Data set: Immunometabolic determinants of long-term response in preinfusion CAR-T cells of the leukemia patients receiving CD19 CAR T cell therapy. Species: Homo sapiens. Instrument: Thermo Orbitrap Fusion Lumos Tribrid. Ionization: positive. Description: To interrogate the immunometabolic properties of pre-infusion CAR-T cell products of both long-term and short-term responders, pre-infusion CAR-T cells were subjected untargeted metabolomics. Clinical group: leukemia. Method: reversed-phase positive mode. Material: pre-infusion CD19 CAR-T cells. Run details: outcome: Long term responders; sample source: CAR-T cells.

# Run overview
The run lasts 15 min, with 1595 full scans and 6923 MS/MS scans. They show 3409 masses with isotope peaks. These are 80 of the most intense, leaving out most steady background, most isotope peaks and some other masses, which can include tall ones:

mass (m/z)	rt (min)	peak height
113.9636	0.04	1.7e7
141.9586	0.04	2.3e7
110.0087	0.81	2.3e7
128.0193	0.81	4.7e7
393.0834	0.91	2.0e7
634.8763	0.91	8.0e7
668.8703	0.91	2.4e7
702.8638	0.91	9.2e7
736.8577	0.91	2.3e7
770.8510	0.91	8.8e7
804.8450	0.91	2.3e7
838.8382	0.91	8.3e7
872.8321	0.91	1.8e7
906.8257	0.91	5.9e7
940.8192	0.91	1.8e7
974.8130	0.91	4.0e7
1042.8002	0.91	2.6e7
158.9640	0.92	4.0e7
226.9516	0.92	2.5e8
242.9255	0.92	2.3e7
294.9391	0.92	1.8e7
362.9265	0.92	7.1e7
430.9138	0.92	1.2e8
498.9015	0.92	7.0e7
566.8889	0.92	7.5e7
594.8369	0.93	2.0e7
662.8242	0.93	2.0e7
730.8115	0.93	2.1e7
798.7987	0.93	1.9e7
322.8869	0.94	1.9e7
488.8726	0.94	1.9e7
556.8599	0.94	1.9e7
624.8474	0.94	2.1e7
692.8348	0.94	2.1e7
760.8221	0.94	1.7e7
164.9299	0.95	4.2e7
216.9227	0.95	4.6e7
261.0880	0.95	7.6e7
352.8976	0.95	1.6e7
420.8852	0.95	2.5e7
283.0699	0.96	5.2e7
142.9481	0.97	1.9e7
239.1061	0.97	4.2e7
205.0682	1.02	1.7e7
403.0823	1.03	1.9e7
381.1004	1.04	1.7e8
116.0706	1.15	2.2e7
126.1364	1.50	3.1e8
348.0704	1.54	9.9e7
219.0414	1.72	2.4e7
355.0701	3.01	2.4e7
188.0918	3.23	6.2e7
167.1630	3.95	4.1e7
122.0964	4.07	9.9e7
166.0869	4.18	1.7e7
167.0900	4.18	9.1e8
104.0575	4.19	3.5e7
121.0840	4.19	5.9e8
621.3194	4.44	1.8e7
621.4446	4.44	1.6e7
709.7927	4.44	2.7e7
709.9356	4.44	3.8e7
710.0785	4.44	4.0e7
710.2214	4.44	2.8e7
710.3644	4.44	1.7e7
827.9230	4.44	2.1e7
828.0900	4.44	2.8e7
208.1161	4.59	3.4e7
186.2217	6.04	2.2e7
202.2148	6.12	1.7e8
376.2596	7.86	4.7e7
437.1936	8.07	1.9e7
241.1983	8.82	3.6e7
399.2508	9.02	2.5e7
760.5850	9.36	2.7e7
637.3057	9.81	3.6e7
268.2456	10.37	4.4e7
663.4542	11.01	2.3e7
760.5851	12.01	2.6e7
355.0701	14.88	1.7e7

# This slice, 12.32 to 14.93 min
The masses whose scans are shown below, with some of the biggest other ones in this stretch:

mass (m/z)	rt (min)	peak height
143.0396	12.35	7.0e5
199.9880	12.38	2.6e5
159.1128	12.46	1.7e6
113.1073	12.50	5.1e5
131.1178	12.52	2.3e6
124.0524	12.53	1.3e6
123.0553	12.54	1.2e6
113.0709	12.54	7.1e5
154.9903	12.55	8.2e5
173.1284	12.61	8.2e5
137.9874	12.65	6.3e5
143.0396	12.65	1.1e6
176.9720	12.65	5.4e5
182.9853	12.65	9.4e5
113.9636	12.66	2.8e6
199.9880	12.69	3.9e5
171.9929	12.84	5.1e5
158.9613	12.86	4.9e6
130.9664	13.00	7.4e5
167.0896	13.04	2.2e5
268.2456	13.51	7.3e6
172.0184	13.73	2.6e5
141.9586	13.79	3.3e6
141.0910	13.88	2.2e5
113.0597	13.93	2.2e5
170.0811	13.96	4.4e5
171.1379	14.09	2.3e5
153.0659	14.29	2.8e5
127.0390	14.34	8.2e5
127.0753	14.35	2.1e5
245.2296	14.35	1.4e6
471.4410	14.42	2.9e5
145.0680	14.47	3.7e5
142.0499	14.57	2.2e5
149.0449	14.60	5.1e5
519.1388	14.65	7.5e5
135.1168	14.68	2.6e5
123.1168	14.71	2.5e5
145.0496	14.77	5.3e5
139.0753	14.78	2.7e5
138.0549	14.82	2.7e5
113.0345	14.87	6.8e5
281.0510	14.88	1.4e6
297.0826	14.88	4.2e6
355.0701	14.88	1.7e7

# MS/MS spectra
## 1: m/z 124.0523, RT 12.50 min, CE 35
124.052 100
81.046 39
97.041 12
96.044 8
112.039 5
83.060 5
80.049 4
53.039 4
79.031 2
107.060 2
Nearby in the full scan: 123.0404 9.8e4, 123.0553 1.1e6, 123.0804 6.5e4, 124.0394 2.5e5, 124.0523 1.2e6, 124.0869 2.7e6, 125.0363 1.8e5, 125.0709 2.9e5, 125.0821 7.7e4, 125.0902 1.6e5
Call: Precursor loses HCN to 97.041, HNCO to 81.046. Small ions: 96.044 C5H6NO+, 80.049 C5H6N+, 53.039 C4H5+. Candidate ion formulas, none certain: C3H11NO2P+, score 0.08. The spectrum may be mixed.

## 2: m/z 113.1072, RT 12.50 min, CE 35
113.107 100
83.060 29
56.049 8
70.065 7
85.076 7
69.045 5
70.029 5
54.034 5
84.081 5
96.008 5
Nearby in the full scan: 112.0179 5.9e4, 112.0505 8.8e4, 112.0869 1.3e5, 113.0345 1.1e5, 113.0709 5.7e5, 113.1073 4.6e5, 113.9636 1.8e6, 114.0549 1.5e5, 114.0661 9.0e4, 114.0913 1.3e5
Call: [M+H]+ of C6H12N2; a weak lead is 1,4-Diazabicyclo[2.2.2]octane, C1CN2CCN1CC2 or something close to it. Estimated probability 0.55. The spectrum may be mixed.
Structure candidates for C6H12N2 [M+H]+, most likely first: 1,4-Diazabicyclo[2.2.2]octane, C1CN2CCN1CC2 0.18 | other 0.82
Annotated peaks: 113.107 = precursor | 85.076 = C4H9N2+ | 84.081 = C5H10N+ | 83.060 = C4H7N2+ | 70.065 = C4H8N+ | 69.045 = C3H5N2+ | 56.049 = C3H6N+ | 54.034 = C3H4N+

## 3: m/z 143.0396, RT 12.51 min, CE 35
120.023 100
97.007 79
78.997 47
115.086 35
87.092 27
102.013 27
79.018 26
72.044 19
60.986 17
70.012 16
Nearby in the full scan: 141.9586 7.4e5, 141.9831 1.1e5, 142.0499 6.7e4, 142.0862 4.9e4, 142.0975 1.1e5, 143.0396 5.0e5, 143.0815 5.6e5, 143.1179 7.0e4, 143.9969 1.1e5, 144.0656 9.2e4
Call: Small ions: 72.044 C3H6NO+. The spectrum may be mixed.

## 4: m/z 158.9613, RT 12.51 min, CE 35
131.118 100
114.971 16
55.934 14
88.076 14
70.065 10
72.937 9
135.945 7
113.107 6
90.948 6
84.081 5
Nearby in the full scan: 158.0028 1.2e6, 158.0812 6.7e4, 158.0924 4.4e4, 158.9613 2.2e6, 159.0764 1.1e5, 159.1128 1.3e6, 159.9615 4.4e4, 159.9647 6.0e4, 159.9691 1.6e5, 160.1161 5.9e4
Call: Reads as salt cluster ion. Estimated probability 0.97.

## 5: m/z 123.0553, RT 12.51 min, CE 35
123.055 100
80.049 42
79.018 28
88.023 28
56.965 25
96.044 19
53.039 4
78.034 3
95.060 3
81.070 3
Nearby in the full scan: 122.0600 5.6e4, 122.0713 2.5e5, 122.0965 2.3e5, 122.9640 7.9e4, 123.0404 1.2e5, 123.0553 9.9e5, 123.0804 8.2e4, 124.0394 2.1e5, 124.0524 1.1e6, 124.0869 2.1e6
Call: Likely Nicotinamide, NC(=O)c1cccnc1 (C6H6N2O, [M+H]+). Estimated probability 0.87.
Structure candidates for C6H6N2O [M+H]+, most likely first: Nicotinamide, NC(=O)c1cccnc1 0.87 | other 0.13
Annotated peaks: 123.055 = precursor | 96.044 = C5H6NO+ | 95.060 = C5H7N2+ | 80.049 = C5H6N+ | 79.018 = C5H3O+ | 78.034 = C5H4N+ | 53.039 = C4H5+

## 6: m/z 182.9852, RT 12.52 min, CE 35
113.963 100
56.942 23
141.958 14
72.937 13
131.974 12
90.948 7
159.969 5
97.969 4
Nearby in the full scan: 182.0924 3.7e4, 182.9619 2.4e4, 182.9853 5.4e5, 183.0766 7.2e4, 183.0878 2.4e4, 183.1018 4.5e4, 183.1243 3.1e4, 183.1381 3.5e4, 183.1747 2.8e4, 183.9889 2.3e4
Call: Reads as inorganic or metal-containing ion. Estimated probability 0.80.

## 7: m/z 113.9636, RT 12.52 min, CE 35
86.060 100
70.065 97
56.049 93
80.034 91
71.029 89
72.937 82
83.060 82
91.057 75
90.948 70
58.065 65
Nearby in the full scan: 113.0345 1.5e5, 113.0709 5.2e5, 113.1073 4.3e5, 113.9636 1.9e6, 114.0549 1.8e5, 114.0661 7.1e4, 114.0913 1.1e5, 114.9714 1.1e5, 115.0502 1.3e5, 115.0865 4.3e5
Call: Probably not a sample metabolite as such: iron adduct ion, FeC2H4NO+. This scan alone may not settle the call. Estimated probability 0.93.

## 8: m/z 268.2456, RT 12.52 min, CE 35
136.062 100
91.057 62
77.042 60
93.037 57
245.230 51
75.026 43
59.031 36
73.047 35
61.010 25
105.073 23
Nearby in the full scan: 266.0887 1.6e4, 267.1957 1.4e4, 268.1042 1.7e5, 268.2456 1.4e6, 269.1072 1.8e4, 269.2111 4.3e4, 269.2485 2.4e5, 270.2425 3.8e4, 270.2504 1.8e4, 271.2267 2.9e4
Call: No annotation.

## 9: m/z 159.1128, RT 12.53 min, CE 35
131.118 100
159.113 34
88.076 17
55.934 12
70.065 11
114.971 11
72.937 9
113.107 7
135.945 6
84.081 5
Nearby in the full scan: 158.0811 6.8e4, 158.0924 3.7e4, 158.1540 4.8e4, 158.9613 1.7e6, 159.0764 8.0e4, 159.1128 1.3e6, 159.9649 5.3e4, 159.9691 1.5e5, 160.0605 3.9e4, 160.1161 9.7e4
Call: Likely 4-(2-hydroxyethyl)piperazine-1-carbaldehyde, O=CN1CCN(CCO)CC1 (C7H14N2O2, [M+H]+). Estimated probability 0.71. The spectrum may be mixed.
Structure candidates for C7H14N2O2 [M+H]+, most likely first: 4-(2-hydroxyethyl)piperazine-1-carbaldehyde, O=CN1CCN(CCO)CC1 0.71 | 1-(2-hydroxyethyl)-3-methylpiperazin-2-one, CC1NCCN(CCO)C1=O 0.03 | other 0.26
Annotated peaks: 159.113 = precursor | 131.118 = C6H15N2O+ | 113.107 = C6H13N2+ | 88.076 = C4H10NO+ | 84.081 = C5H10N+ | 70.065 = C4H8N+

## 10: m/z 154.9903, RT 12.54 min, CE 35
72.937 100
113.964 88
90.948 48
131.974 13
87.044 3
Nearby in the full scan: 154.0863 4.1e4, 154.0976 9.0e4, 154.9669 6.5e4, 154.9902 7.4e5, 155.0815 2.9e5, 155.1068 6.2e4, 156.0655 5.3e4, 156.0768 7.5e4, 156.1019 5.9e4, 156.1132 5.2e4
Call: Reads as inorganic or metal-containing ion. Estimated probability 0.80.

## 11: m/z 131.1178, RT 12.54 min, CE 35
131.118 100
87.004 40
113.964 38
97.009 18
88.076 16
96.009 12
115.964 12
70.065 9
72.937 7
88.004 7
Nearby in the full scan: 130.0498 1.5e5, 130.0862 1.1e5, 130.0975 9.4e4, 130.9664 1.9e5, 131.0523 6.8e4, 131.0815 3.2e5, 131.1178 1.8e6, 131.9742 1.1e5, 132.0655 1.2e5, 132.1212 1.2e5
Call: The ion is C6H15N2O+. Possibly formed in the source. Some main peaks are unassigned, so the spectrum may be mixed.

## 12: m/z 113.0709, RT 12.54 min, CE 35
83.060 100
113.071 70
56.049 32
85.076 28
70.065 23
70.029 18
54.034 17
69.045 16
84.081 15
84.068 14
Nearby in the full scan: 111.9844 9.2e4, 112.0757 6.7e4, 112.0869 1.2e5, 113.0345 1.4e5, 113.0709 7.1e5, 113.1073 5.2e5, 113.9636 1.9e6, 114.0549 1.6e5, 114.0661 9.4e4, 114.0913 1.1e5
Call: C5H9N2O+; most likely C5H8N2O as [M+H]+. No structure assigned. Estimated probability 0.75. The spectrum may be mixed.
Structure candidates for C5H8N2O [M+H]+, most likely first: C1CNC(C2CO2)=N1 (in silico) 0.05 | 3-methyl-2H-imidazole-1-carbaldehyde, CN1C=CN(C=O)C1 0.04 | 2-methyl-1,3-dihydroimidazole-2-carbaldehyde, CC1(C=O)NC=CN1 0.04 | 3-methyl-1,2-dihydroimidazole-2-carbaldehyde, CN1C=CNC1C=O 0.04 | other 0.83
Annotated peaks: 113.071 = precursor | 85.076 = C4H9N2+ | 83.060 = C4H7N2+ | 70.065 = C4H8N+ | 70.029 = C3H4NO+ | 69.045 = C3H5N2+ | 56.049 = C3H6N+ | 54.034 = C3H4N+

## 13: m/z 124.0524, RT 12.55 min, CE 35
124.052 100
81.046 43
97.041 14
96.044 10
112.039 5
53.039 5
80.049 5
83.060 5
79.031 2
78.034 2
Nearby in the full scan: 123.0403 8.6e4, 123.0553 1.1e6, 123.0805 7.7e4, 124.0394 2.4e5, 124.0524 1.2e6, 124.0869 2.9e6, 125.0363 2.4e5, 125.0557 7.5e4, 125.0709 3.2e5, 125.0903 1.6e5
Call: Precursor loses HCN to 97.041, HNCO to 81.046. Small ions: 96.044 C5H6NO+, 80.049 C5H6N+, 53.039 C4H5+. Candidate ion formulas, none certain: C3H11NO2P+, score 0.14. The spectrum may be mixed.

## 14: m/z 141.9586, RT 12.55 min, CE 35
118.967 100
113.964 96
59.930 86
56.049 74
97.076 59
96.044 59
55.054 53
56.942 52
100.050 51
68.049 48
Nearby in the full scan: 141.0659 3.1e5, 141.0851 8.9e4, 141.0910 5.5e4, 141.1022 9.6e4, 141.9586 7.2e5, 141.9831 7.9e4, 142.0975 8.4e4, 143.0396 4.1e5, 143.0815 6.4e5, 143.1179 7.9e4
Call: Probably not a sample metabolite as such: iron adduct ion, FeC3H4NO2+. This scan alone may not settle the call. Estimated probability 0.95.

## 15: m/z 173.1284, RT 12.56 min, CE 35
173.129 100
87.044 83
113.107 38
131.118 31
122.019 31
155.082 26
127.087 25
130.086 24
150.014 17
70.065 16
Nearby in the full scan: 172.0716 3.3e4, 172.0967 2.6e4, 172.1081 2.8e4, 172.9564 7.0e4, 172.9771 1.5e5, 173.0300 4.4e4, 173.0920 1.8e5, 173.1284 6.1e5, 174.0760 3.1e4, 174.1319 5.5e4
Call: C8H17N2O2+; most likely C8H16N2O2 as [M+H]+. No structure assigned. Estimated probability 0.83.
Structure candidates for C8H16N2O2 [M+H]+, most likely first: 2-piperazin-1-ylethyl acetate, CC(=O)OCCN1CCNCC1 0.13 | 1-[4-(2-hydroxyethyl)piperazin-1-yl]ethanone, CC(=O)N1CCN(CCO)CC1 0.06 | other 0.81
Annotated peaks: 173.129 = precursor | 131.118 = C6H15N2O+ | 130.086 = C6H12NO2+ | 127.087 = C6H11N2O+ | 113.107 = C6H13N2+ | 87.044 = C4H7O2+ | 70.065 = C4H8N+

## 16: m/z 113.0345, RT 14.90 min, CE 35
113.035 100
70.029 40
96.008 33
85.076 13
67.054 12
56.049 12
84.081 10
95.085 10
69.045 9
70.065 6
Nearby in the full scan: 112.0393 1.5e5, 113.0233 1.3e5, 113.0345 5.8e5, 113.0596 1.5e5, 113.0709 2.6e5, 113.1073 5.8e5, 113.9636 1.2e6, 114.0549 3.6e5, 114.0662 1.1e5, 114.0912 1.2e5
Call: C4H5N2O2+; most likely C4H4N2O2 as [M+H]+. No structure assigned. Estimated probability 0.98.
Structure candidates for C4H4N2O2 [M+H]+, most likely first: Uracil, O=c1cc[nH]c(=O)[nH]1 0.37 | other 0.63
Annotated peaks: 113.035 = precursor | 96.008 = C4H2NO2+ | 70.029 = C3H4NO+ | 69.045 = C3H5N2+

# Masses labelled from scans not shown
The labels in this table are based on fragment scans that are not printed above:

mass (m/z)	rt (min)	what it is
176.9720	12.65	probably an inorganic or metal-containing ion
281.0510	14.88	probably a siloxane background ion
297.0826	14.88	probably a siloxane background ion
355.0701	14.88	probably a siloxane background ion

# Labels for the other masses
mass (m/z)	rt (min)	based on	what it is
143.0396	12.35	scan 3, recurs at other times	unknown (perhaps background, or a peak's tail)
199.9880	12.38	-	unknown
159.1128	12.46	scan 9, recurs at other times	likely 4-(2-hydroxyethyl)piperazine-1-carbaldehyde, C7H14N2O2 [M+H]+ (the spectrum may be mixed), usually a lab contaminant (perhaps background, or a peak's tail)
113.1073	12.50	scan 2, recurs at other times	tentatively 1,4-Diazabicyclo[2.2.2]octane or an isomer, C6H12N2 [M+H]+ (the spectrum may be mixed), usually a lab contaminant (perhaps background, or a peak's tail)
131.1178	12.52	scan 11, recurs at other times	probably C6H15N2O+ (the spectrum may be mixed) (perhaps background, or a peak's tail)
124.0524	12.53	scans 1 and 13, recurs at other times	unknown (perhaps background, or a peak's tail)
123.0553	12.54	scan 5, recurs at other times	likely Nicotinamide, C6H6N2O [M+H]+ (perhaps background, or a peak's tail)
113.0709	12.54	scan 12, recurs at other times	probably C5H8N2O [M+H]+ (the spectrum may be mixed) (perhaps background, or a peak's tail)
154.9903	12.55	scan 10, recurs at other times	probably an inorganic or metal-containing ion (perhaps background, or a peak's tail)
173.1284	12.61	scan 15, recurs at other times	probably C8H16N2O2 [M+H]+ (perhaps background, or a peak's tail)
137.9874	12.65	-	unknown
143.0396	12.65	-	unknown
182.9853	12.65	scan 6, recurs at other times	probably an inorganic or metal-containing ion (perhaps background, or a peak's tail)
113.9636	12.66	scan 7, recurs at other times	probably an iron adduct ion (perhaps background, or a peak's tail)
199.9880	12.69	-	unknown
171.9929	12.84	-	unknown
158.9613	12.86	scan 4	probably a salt cluster ion
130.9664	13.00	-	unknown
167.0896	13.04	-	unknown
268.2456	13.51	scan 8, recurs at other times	unknown (perhaps background, or a peak's tail)
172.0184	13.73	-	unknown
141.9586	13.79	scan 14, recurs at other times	probably an iron adduct ion (perhaps background, or a peak's tail)
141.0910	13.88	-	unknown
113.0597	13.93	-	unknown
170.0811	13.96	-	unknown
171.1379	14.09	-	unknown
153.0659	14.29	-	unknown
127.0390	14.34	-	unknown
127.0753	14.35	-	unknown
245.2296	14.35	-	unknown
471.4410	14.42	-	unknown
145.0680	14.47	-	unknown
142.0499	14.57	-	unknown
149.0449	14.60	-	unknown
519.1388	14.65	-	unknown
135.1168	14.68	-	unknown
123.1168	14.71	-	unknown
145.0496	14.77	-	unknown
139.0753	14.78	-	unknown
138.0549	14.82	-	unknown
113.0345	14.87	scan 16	probably C4H4N2O2 [M+H]+